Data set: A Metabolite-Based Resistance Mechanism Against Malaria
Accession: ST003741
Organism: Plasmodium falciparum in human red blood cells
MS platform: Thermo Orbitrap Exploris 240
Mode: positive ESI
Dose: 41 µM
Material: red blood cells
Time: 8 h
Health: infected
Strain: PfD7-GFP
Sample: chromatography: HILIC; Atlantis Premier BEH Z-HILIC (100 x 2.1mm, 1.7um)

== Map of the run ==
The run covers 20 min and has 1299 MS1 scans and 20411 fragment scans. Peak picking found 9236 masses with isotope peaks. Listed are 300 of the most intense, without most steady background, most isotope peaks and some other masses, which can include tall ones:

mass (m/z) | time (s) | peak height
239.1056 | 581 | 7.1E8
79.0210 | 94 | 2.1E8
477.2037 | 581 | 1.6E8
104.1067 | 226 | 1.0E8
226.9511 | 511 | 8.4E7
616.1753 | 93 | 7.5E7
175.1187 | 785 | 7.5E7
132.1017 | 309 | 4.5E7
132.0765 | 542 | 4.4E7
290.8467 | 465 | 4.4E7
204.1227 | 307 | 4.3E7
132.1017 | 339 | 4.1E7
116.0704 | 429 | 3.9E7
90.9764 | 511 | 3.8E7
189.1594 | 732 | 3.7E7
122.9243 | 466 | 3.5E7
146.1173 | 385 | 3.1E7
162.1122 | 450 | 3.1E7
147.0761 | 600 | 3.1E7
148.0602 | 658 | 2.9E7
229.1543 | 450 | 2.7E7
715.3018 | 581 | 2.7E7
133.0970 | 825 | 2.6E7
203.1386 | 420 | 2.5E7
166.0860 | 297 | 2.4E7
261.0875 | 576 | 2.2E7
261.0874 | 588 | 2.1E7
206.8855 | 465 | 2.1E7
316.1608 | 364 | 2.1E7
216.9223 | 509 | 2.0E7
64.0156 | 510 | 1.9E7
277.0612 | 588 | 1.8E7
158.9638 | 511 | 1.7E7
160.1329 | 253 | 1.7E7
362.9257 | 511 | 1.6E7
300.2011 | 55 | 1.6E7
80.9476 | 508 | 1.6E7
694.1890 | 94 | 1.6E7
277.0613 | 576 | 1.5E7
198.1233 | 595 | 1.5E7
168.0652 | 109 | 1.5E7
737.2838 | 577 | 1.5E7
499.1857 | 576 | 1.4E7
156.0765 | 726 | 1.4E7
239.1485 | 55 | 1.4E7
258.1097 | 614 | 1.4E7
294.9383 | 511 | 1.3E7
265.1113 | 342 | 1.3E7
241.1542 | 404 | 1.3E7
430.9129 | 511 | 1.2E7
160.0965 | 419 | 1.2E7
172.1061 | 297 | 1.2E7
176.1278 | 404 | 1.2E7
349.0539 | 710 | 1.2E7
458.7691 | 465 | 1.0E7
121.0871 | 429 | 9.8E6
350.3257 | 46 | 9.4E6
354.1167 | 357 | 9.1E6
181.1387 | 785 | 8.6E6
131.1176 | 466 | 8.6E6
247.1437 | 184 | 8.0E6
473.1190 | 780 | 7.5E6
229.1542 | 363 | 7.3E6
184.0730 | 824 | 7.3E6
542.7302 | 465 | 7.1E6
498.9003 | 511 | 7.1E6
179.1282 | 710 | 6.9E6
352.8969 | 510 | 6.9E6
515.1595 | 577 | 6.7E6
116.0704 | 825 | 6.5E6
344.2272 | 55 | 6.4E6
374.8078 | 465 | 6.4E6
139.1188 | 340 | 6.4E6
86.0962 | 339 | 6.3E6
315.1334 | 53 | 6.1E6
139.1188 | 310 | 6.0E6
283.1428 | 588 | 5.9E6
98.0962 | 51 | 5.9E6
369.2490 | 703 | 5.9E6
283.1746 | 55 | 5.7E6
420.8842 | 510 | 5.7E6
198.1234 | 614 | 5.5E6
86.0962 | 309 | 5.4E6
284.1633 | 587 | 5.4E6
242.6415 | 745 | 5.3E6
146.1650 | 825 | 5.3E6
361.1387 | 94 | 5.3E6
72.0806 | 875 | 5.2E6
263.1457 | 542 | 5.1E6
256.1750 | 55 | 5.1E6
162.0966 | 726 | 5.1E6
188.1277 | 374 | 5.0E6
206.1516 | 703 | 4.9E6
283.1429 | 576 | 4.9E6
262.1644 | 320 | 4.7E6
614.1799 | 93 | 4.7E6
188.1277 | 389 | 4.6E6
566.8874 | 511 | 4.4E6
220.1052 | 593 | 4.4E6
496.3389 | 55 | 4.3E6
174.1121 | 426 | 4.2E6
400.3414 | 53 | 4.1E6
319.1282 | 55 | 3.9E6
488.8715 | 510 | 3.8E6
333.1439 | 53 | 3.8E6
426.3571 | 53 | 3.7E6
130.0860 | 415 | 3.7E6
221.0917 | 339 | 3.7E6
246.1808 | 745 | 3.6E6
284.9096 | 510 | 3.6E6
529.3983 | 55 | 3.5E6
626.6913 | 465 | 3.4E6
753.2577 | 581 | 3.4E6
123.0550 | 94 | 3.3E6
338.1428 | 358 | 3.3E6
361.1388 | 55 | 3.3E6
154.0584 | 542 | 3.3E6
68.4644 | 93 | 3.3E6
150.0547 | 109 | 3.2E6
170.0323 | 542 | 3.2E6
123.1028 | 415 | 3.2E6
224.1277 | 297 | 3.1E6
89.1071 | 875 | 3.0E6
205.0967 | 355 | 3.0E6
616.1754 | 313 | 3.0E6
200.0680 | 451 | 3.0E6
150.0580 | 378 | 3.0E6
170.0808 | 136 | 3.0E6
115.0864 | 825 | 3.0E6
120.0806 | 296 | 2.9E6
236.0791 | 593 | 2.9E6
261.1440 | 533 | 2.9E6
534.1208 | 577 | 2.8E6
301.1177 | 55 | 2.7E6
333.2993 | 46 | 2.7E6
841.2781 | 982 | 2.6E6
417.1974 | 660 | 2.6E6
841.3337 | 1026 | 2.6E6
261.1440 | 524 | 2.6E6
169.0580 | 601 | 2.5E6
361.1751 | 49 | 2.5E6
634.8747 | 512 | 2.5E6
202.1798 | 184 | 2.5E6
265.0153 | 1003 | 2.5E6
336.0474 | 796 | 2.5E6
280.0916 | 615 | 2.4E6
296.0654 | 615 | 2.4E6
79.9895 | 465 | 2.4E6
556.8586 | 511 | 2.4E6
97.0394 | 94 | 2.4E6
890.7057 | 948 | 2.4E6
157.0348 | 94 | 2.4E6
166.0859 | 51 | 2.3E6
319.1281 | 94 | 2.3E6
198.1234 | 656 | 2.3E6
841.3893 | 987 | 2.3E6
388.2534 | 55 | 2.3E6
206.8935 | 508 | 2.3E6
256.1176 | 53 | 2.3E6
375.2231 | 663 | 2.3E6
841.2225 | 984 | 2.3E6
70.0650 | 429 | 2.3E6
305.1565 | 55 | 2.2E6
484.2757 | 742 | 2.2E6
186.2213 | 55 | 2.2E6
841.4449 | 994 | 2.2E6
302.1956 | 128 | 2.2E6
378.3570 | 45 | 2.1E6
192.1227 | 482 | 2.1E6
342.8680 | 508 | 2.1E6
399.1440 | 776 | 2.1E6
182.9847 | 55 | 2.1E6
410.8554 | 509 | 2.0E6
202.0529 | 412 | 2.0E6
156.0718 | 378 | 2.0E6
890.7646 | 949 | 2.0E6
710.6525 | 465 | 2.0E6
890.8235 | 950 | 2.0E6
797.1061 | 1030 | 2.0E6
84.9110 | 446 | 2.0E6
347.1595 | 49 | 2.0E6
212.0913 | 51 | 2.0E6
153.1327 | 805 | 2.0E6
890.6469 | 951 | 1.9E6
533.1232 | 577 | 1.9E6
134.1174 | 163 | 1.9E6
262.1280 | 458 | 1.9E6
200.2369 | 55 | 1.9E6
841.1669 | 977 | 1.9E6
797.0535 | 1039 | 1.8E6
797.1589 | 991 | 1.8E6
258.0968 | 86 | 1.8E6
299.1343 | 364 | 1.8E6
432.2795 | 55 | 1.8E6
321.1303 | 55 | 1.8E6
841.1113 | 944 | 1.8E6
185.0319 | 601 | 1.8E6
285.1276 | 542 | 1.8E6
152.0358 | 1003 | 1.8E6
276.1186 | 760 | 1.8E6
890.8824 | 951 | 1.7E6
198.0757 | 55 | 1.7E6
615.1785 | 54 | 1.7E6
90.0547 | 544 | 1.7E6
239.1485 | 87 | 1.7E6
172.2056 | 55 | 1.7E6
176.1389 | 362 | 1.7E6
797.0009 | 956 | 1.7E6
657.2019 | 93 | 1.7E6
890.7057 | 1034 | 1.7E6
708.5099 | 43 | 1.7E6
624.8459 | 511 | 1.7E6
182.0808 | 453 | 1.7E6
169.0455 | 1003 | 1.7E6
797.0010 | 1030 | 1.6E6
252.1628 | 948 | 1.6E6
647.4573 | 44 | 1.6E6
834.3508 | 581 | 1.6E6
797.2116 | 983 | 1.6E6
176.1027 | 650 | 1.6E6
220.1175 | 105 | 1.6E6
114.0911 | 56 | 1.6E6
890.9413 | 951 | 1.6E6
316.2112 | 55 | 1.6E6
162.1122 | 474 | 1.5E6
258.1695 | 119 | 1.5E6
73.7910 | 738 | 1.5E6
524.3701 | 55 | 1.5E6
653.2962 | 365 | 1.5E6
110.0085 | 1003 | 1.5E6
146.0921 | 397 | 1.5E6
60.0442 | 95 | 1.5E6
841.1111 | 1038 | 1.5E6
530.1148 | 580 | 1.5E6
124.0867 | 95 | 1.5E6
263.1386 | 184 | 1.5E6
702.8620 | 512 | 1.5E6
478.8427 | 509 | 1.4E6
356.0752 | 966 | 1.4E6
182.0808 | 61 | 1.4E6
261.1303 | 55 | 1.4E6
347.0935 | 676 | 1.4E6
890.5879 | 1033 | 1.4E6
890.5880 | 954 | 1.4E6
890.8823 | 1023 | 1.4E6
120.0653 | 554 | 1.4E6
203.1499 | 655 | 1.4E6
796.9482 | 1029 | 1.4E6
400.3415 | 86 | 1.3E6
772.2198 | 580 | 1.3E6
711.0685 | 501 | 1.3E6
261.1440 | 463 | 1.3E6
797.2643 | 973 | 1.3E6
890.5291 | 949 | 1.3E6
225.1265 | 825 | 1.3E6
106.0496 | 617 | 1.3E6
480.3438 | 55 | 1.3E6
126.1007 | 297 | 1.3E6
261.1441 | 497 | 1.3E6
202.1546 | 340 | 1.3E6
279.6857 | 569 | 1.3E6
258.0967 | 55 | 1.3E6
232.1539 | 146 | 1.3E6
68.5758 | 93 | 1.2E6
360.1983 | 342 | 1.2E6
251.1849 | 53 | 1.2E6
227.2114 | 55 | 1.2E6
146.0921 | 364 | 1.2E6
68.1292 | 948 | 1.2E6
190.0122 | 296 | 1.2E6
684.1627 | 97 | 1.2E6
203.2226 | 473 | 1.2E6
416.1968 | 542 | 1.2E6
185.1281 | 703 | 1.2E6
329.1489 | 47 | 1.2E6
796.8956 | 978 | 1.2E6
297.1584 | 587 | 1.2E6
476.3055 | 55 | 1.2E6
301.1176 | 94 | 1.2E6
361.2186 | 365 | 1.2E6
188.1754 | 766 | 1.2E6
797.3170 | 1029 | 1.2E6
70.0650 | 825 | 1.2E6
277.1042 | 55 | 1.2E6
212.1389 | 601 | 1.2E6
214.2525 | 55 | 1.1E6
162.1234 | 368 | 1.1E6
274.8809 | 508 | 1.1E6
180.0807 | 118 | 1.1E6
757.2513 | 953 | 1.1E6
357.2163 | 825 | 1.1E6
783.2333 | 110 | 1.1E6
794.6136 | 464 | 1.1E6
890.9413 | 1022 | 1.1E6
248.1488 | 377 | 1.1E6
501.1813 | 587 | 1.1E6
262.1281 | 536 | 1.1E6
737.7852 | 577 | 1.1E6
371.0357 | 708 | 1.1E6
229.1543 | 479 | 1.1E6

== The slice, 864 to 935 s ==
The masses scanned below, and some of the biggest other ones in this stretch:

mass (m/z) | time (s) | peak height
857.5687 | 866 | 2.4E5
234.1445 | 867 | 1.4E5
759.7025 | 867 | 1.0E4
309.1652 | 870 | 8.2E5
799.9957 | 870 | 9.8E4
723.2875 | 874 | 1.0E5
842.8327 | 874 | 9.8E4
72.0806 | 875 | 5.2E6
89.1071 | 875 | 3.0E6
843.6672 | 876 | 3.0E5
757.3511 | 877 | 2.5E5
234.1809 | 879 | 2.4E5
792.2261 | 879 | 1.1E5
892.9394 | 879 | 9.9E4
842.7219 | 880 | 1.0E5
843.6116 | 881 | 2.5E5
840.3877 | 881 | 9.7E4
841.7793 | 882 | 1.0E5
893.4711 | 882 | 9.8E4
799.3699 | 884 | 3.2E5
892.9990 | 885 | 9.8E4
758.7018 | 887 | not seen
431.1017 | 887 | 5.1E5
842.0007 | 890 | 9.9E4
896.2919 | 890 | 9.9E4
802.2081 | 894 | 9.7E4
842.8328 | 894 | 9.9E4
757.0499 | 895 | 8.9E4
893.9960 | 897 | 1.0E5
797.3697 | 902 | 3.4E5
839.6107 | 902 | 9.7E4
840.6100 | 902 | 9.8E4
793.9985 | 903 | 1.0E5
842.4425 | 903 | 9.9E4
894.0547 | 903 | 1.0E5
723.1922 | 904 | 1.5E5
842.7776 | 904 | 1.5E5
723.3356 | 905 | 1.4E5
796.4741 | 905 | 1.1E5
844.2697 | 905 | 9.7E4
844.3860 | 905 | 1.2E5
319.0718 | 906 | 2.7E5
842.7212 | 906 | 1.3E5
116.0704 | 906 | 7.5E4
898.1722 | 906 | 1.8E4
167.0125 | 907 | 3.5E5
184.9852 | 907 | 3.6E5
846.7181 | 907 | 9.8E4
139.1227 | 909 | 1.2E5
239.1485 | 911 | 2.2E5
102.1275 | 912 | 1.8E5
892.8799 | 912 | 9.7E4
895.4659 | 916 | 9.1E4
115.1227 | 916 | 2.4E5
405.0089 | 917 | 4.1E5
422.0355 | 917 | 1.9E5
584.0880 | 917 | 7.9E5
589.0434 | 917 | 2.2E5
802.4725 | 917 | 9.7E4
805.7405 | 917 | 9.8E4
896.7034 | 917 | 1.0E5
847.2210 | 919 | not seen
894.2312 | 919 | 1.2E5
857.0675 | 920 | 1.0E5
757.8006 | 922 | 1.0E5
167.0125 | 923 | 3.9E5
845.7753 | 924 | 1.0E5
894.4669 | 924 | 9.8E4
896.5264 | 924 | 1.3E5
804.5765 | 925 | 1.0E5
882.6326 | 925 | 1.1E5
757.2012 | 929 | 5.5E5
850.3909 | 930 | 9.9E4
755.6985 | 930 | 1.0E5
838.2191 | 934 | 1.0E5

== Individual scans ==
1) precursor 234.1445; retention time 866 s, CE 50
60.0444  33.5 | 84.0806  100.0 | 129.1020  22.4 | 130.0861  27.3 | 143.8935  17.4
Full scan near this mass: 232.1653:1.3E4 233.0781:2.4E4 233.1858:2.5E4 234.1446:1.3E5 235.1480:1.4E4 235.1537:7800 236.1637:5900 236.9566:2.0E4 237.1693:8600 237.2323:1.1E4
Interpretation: C9H20N3O4+; most likely C9H19N3O4 as [M+H]+. No structure assigned. (p = 0.98).
Assigned peaks: 60.0444 = C2H6NO+; 84.0806 = C5H10N+; 129.1020 = C6H13N2O+; 130.0861 = C6H12NO2+
Structure candidates for C9H19N3O4 [M+H]+, most likely first: Seryl-lysine, NCCCCC(NC(=O)C(N)CO)C(=O)O (0.33); Lysyl-serine, NCCCCC(N)C(=O)NC(CO)C(=O)O (0.05); other (0.62)

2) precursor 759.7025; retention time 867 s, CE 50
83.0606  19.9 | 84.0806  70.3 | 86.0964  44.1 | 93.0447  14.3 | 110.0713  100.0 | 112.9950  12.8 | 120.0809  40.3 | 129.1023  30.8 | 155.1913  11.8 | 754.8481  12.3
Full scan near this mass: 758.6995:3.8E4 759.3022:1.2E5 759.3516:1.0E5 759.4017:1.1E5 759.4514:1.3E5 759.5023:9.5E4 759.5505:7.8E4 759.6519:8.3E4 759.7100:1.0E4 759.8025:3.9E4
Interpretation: Fragments with one fitting formula: 129.1023 C6H13N2O+, 120.0809 C8H10N+, 110.0713 C5H8N3+, 93.0447 C5H5N2+, 86.0964 C5H12N+, 84.0806 C5H10N+, 83.0606 C4H7N2+. Possible markers: 120.0809 (phenylalanine immonium), 110.0713 (histidine immonium), 86.0964 (leucine or isoleucine immonium). The spectrum may be mixed.

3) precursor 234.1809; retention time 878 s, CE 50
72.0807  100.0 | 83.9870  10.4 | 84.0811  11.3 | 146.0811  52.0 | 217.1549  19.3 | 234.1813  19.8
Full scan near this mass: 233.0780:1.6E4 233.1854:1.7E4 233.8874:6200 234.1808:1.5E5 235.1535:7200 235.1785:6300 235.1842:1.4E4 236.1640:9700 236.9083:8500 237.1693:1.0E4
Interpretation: C10H24N3O3+; most likely C10H23N3O3 as [M+H]+. No structure assigned. (p = 0.97).
Assigned peaks: 72.0807 = C4H10N+; 84.0811 = C5H10N+; 146.0811 = C6H12NO3+; 217.1549 = C10H21N2O3+; 234.1813 = C10H24N3O3+ (precursor)
Structure candidates for C10H23N3O3 [M+H]+, most likely first: NCCCCNCCCNC(=O)C(O)CO (in silico) (0.17); NCCCNCCCCNC(=O)C(O)CO (in silico) (0.05); other (0.78)

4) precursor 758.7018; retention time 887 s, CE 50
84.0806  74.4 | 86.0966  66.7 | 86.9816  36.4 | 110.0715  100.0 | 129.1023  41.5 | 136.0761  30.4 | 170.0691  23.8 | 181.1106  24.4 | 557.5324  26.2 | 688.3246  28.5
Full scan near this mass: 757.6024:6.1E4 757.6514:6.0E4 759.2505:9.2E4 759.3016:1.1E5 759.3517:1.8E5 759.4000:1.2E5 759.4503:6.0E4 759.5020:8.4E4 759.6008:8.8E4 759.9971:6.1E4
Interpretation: Fragments with one fitting formula: 129.1023 C6H13N2O+, 110.0715 C5H8N3+, 86.0966 C5H12N+, 84.0806 C5H10N+. Possible markers: 110.0715 (histidine immonium), 86.0966 (leucine or isoleucine immonium), 84.0806 (lysine or pipecolate immonium).

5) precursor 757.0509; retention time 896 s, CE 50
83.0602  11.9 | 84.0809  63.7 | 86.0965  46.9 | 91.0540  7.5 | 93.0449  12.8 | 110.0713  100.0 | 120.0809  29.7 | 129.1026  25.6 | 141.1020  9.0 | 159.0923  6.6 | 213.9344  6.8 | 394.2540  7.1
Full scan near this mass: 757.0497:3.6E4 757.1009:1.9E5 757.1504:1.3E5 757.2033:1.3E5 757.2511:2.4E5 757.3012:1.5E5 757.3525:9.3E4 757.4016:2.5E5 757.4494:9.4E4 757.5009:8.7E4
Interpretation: Fragments with one fitting formula: 141.1020 C7H13N2O+, 129.1026 C6H13N2O+, 120.0809 C8H10N+, 110.0713 C5H8N3+, 93.0449 C5H5N2+, 91.0540 C7H7+, 86.0965 C5H12N+, 84.0809 C5H10N+, 83.0602 C4H7N2+. Possible markers: 120.0809 (phenylalanine immonium), 110.0713 (histidine immonium), 86.0965 (leucine or isoleucine immonium). The spectrum may be mixed.

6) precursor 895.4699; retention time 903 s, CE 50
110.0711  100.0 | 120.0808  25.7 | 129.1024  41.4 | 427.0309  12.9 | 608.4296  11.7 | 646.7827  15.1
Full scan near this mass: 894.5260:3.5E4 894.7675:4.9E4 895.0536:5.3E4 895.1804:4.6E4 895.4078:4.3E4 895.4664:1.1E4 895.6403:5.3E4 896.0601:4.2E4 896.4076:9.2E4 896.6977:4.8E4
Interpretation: Fragments with one fitting formula: 129.1024 C6H13N2O+, 120.0808 C8H10N+, 110.0711 C5H8N3+. Possible markers: 120.0808 (phenylalanine immonium), 110.0711 (histidine immonium). The spectrum may be mixed.

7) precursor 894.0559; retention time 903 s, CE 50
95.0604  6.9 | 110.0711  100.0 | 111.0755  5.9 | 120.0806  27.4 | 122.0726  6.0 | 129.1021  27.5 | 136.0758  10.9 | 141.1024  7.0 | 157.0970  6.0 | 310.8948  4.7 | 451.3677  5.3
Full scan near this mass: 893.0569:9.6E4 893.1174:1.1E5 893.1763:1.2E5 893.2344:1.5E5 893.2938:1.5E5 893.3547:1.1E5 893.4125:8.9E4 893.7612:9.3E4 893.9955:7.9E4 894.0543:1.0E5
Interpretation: Fragments with one fitting formula: 157.0970 C7H13N2O2+, 141.1024 C7H13N2O+, 136.0758 C8H10NO+, 129.1021 C6H13N2O+, 120.0806 C8H10N+, 110.0711 C5H8N3+, 95.0604 C5H7N2+. Possible markers: 120.0806 (phenylalanine immonium), 110.0711 (histidine immonium). The spectrum may be mixed.

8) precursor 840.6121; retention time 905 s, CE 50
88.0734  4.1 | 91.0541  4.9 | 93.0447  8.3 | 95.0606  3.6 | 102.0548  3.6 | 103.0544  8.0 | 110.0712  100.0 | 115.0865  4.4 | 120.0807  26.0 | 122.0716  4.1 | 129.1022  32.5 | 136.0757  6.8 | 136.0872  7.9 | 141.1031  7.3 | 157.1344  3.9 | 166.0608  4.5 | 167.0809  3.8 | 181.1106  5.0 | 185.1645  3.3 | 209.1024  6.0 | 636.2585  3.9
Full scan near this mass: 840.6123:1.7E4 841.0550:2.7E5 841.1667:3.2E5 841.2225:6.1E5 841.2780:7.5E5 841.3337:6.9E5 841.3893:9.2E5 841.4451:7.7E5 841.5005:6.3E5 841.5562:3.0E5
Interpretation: Fragments with one fitting formula: 136.0872 C7H10N3+, 136.0757 C8H10NO+, 129.1022 C6H13N2O+, 120.0807 C8H10N+, 110.0712 C5H8N3+, 103.0544 C8H7+, 93.0447 C5H5N2+. Possible markers: 120.0807 (phenylalanine immonium), 110.0712 (histidine immonium). The spectrum may be mixed.

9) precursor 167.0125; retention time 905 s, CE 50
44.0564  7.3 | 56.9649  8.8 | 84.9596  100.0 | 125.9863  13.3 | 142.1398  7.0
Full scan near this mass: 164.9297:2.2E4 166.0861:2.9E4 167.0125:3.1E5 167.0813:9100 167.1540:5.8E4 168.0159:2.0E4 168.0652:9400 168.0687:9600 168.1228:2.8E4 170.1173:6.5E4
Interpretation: Likely inorganic or metal-containing ion. (p = 0.65)

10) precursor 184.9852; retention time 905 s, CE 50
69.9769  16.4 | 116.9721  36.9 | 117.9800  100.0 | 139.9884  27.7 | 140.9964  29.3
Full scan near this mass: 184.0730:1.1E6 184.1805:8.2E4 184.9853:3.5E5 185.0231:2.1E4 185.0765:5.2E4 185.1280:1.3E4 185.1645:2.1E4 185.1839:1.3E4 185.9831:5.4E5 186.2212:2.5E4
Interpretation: Likely inorganic or metal-containing ion. (p = 0.65)

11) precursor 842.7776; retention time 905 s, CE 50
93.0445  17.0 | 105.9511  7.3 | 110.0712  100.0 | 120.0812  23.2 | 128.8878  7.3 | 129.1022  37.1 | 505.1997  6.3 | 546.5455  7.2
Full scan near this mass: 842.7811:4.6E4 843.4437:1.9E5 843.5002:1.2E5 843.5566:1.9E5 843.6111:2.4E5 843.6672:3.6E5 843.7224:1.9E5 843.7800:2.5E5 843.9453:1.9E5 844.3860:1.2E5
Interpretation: Fragments with one fitting formula: 129.1022 C6H13N2O+, 110.0712 C5H8N3+, 93.0445 C5H5N2+. Possible markers: 110.0712 (histidine immonium). The spectrum may be mixed.

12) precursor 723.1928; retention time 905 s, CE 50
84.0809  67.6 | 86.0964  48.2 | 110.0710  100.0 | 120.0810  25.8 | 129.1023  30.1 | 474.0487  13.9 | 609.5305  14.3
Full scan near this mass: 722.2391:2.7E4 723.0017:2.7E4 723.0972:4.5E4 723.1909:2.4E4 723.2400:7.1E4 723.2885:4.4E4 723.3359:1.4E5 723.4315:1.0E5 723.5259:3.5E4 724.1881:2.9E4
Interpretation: Fragments with one fitting formula: 129.1023 C6H13N2O+, 120.0810 C8H10N+, 110.0710 C5H8N3+, 86.0964 C5H12N+, 84.0809 C5H10N+. Possible markers: 120.0810 (phenylalanine immonium), 110.0710 (histidine immonium), 86.0964 (leucine or isoleucine immonium). The spectrum may be mixed.

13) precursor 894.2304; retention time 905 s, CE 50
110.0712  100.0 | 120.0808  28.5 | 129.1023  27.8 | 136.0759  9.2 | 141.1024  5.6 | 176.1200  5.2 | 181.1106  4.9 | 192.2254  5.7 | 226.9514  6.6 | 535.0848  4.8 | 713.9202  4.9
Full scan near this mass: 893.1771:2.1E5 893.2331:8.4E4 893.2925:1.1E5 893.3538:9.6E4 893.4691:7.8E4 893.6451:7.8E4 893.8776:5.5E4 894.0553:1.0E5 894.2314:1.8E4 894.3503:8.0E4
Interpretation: Fragments with one fitting formula: 141.1024 C7H13N2O+, 136.0759 C8H10NO+, 129.1023 C6H13N2O+, 120.0808 C8H10N+, 110.0712 C5H8N3+. Possible markers: 120.0808 (phenylalanine immonium), 110.0712 (histidine immonium). The spectrum may be mixed.

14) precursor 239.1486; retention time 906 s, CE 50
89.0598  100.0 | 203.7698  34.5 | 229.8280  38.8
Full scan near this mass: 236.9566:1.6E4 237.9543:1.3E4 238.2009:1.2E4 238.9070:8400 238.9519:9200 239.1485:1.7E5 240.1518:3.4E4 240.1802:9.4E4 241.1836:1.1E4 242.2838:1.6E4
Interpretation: [M+H]+ of C10H22O6; best candidate, uncertain: pentaethylene glycol, OCCOCCOCCOCCOCCO. (p = 0.52).
Assigned peaks: 89.0598 = C4H9O2+
Structure candidates for C10H22O6 [M+H]+, most likely first: pentaethylene glycol, OCCOCCOCCOCCOCCO (0.52); other (0.48)

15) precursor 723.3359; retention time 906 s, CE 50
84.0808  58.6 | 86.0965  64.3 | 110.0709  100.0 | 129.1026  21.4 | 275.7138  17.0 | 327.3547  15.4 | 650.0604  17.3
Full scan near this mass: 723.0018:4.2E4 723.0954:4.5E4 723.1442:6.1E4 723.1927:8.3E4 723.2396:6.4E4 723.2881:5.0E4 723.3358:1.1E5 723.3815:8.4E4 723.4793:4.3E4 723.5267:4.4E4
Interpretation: Fragments with one fitting formula: 129.1026 C6H13N2O+, 110.0709 C5H8N3+, 86.0965 C5H12N+, 84.0808 C5H10N+. Possible markers: 110.0709 (histidine immonium), 86.0965 (leucine or isoleucine immonium), 84.0808 (lysine or pipecolate immonium). The spectrum may be mixed.

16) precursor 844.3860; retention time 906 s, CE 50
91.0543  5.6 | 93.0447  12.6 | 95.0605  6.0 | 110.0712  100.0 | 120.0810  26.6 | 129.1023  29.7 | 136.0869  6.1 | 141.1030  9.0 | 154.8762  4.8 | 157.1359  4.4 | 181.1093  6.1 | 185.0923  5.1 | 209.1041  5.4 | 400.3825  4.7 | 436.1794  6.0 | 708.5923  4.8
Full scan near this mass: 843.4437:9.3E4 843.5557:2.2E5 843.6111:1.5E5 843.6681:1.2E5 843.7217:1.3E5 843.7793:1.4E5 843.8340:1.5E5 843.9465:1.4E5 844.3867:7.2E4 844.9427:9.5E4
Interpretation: Fragments with one fitting formula: 136.0869 C7H10N3+, 129.1023 C6H13N2O+, 120.0810 C8H10N+, 110.0712 C5H8N3+, 95.0605 C5H7N2+, 93.0447 C5H5N2+, 91.0543 C7H7+. Possible markers: 120.0810 (phenylalanine immonium), 110.0712 (histidine immonium). The spectrum may be mixed.

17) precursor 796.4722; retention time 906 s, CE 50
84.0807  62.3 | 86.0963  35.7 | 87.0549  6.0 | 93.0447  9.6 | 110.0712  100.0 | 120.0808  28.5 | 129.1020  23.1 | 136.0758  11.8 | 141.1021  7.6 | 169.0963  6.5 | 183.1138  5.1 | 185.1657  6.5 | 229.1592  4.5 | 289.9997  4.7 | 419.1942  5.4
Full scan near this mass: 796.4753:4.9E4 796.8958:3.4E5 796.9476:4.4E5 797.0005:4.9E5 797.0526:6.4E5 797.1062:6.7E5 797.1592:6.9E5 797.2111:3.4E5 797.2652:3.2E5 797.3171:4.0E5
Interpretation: Fragments with one fitting formula: 141.1021 C7H13N2O+, 136.0758 C8H10NO+, 129.1020 C6H13N2O+, 120.0808 C8H10N+, 110.0712 C5H8N3+, 93.0447 C5H5N2+, 87.0549 C3H7N2O+, 86.0963 C5H12N+, 84.0807 C5H10N+. Possible markers: 120.0808 (phenylalanine immonium), 110.0712 (histidine immonium), 86.0963 (leucine or isoleucine immonium). The spectrum may be mixed.

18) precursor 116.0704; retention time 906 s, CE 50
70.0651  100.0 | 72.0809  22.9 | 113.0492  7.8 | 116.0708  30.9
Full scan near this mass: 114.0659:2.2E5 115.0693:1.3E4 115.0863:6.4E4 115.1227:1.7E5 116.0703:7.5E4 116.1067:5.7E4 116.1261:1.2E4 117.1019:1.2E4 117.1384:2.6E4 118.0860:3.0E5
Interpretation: C5H10NO2+; most likely C5H9NO2 as [M+H]+. No structure assigned. (p = 0.84).
Assigned peaks: 70.0651 = C4H8N+; 72.0809 = C4H10N+; 116.0708 = C5H10NO2+ (precursor)
Structure candidates for C5H9NO2 [M+H]+, most likely first: Proline, O=C(O)C1CCCN1 (0.37); 3-amino-4,4-dimethyloxetan-2-one, CC1(C)OC(=O)C1N (0.03); other (0.60)

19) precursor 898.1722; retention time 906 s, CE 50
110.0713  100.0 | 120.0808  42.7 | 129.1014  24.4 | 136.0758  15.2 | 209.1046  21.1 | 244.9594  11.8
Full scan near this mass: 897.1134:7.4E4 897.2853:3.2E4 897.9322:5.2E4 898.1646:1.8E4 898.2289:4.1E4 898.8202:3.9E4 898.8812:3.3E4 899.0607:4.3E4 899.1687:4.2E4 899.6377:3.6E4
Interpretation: Fragments with one fitting formula: 136.0758 C8H10NO+, 120.0808 C8H10N+, 110.0713 C5H8N3+. Possible markers: 136.0758 (tyrosine immonium), 120.0808 (phenylalanine immonium), 110.0713 (histidine immonium). The spectrum may be mixed.

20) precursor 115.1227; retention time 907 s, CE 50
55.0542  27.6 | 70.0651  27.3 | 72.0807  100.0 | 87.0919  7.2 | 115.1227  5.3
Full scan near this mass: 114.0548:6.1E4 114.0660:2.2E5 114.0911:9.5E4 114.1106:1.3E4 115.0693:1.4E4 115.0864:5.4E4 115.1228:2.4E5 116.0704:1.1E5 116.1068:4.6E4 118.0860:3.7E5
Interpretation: C6H15N2+; most likely C6H14N2 as [M+H]+. No structure assigned. (p = 0.74).
Assigned peaks: 55.0542 = C4H7+; 70.0651 = C4H8N+; 72.0807 = C4H10N+; 87.0919 = C4H11N2+; 115.1227 = C6H15N2+ (precursor)
Structure candidates for C6H14N2 [M+H]+, most likely first: 2,4,5-trimethylimidazolidine, CC1NC(C)C(C)N1 (0.05); 2-methyl-1,3-diazepane, CC1NCCCCN1 (0.04); N'-ethenylbutane-1,4-diamine, C=CNCCCCN (0.04); 2-(aziridin-1-yl)-2-methylpropan-1-amine, CC(C)(CN)N1CC1 (0.03); other (0.84)

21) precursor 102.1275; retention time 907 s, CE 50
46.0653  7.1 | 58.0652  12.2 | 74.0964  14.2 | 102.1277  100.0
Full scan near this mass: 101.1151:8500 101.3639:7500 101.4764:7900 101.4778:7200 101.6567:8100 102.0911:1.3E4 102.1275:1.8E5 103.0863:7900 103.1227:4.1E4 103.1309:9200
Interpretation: Likely Triethylamine, CCN(CC)CC (C6H15N, [M+H]+). (p = 0.71).
Assigned peaks: 46.0653 = C2H8N+; 58.0652 = C3H8N+; 74.0964 = C4H12N+; 102.1277 = C6H16N+ (precursor)
Structure candidates for C6H15N [M+H]+, most likely first: Triethylamine, CCN(CC)CC (0.71); other (0.29)

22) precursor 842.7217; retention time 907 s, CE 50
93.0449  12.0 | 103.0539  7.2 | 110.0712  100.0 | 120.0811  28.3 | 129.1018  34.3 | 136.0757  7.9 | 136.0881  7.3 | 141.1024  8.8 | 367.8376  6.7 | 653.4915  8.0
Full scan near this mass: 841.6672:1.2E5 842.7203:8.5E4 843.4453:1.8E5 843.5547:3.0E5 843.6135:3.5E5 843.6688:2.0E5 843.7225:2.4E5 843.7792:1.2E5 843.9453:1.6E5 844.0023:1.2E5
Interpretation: Fragments with one fitting formula: 141.1024 C7H13N2O+, 136.0757 C8H10NO+, 129.1018 C6H13N2O+, 120.0811 C8H10N+, 110.0712 C5H8N3+, 103.0539 C8H7+, 93.0449 C5H5N2+. Possible markers: 120.0811 (phenylalanine immonium), 110.0712 (histidine immonium). The spectrum may be mixed.

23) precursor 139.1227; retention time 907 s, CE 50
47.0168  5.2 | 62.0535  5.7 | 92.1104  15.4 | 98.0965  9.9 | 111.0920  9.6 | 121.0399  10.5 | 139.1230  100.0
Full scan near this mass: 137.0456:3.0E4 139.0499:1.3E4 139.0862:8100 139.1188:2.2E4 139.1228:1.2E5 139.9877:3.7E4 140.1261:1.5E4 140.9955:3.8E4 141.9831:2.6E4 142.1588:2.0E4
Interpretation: Ion formula C8H15N2+; adduct and structure open.

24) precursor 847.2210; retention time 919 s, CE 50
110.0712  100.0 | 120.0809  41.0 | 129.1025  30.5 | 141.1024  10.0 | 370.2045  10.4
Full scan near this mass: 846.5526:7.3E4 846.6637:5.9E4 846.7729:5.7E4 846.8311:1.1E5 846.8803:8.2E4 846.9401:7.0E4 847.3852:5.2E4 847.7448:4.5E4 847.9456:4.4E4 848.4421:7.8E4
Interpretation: Fragments with one fitting formula: 141.1024 C7H13N2O+, 129.1025 C6H13N2O+, 120.0809 C8H10N+, 110.0712 C5H8N3+. Possible markers: 120.0809 (phenylalanine immonium), 110.0712 (histidine immonium).

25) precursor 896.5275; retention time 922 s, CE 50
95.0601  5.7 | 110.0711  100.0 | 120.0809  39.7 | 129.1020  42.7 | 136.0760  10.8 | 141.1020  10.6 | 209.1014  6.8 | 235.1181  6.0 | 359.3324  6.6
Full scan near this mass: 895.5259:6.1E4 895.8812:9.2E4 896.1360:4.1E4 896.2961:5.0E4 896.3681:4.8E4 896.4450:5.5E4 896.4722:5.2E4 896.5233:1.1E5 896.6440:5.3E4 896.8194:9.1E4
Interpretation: Fragments with one fitting formula: 141.1020 C7H13N2O+, 136.0760 C8H10NO+, 129.1020 C6H13N2O+, 120.0809 C8H10N+, 110.0711 C5H8N3+, 95.0601 C5H7N2+. Possible markers: 120.0809 (phenylalanine immonium), 110.0711 (histidine immonium). The spectrum may be mixed.

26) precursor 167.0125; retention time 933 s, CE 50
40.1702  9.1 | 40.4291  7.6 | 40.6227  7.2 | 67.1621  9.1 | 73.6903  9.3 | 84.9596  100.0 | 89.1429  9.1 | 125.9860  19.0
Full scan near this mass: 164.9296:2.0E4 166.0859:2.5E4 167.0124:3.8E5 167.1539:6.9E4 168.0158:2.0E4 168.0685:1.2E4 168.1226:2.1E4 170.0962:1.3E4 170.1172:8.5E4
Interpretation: Probably not a sample metabolite as such: calcium adduct ion, CaC5H7N2O2+. A better scan would help confirm this. (p = 0.87)

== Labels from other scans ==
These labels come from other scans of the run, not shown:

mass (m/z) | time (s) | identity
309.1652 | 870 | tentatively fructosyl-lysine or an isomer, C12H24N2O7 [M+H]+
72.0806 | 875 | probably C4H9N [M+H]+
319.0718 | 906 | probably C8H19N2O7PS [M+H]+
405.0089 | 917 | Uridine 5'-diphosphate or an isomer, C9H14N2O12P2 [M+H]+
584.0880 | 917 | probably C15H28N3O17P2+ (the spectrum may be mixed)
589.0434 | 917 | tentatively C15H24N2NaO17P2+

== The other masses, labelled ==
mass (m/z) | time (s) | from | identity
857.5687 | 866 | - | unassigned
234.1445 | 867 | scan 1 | probably C9H19N3O4 [M+H]+
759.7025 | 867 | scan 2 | unassigned
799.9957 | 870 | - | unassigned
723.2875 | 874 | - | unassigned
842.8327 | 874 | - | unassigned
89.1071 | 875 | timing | probably [M+NH4]+ of the molecule that gives 72.0806 (C4H9N)
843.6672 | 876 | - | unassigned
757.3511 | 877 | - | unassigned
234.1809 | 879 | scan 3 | probably C10H23N3O3 [M+H]+
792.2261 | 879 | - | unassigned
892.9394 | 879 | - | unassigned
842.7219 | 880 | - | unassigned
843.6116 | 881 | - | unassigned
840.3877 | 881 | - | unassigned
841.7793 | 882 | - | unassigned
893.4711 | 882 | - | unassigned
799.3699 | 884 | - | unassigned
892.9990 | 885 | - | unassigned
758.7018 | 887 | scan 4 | unassigned
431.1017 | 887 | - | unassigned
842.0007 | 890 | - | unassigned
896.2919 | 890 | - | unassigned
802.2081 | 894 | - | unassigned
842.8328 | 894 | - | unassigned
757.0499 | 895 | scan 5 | unassigned
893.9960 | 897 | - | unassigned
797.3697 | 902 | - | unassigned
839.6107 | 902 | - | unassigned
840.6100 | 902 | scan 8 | unassigned
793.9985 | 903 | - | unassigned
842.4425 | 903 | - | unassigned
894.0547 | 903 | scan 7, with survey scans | probably an isotope peak of 892.0569
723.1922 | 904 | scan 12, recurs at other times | unassigned (perhaps background, or a peak's tail)
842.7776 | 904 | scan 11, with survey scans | probably an isotope peak of 842.4425
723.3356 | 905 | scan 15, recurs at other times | unassigned (perhaps background, or a peak's tail)
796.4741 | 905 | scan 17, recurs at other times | unassigned (perhaps background, or a peak's tail)
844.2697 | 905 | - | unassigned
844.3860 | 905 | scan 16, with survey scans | probably an isotope peak of 843.3891
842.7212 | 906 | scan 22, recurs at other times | unassigned (perhaps background, or a peak's tail)
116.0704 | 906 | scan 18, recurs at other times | probably C5H9NO2 [M+H]+ (perhaps background, or a peak's tail)
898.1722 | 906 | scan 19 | unassigned
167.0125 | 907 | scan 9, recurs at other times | probably an inorganic or metal-containing ion (perhaps background, or a peak's tail)
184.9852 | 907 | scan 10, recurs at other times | probably an inorganic or metal-containing ion (perhaps background, or a peak's tail)
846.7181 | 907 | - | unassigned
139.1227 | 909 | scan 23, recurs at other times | probably C8H15N2+ (perhaps background, or a peak's tail)
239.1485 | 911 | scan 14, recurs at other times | tentatively pentaethylene glycol, C10H22O6 [M+H]+, usually a lab contaminant (perhaps background, or a peak's tail)
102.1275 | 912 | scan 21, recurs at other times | likely Triethylamine, C6H15N [M+H]+, usually a lab contaminant (perhaps background, or a peak's tail)
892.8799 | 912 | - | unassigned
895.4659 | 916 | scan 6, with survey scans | probably an isotope peak of 893.4705
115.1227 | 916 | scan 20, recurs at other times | probably C6H14N2 [M+H]+ (perhaps background, or a peak's tail)
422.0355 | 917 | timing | probably [M+NH4]+ of the molecule that gives 405.0089 (Uridine 5'-diphosphate or an isomer)
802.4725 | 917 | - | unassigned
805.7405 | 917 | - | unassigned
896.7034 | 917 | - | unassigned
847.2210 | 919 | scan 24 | unassigned
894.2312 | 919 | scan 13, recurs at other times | unassigned (perhaps background, or a peak's tail)
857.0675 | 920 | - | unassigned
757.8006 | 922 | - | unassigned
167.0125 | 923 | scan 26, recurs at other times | probably a calcium adduct ion (perhaps background, or a peak's tail)
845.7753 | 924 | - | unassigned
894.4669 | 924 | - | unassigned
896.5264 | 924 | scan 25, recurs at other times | unassigned (perhaps background, or a peak's tail)
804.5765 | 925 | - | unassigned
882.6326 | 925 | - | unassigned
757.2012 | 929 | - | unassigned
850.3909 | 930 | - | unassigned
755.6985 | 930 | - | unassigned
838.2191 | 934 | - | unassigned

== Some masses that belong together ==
- At 875 s, 2 masses probably come from one molecule, C4H9N: 72.0806 [M+H]+ and 89.1071 [M+NH4]+.
- At 917 s, 2 masses probably come from one molecule, Uridine 5'-diphosphate or an isomer (C9H14N2O12P2): 405.0089 [M+H]+ and 422.0355 [M+NH4]+.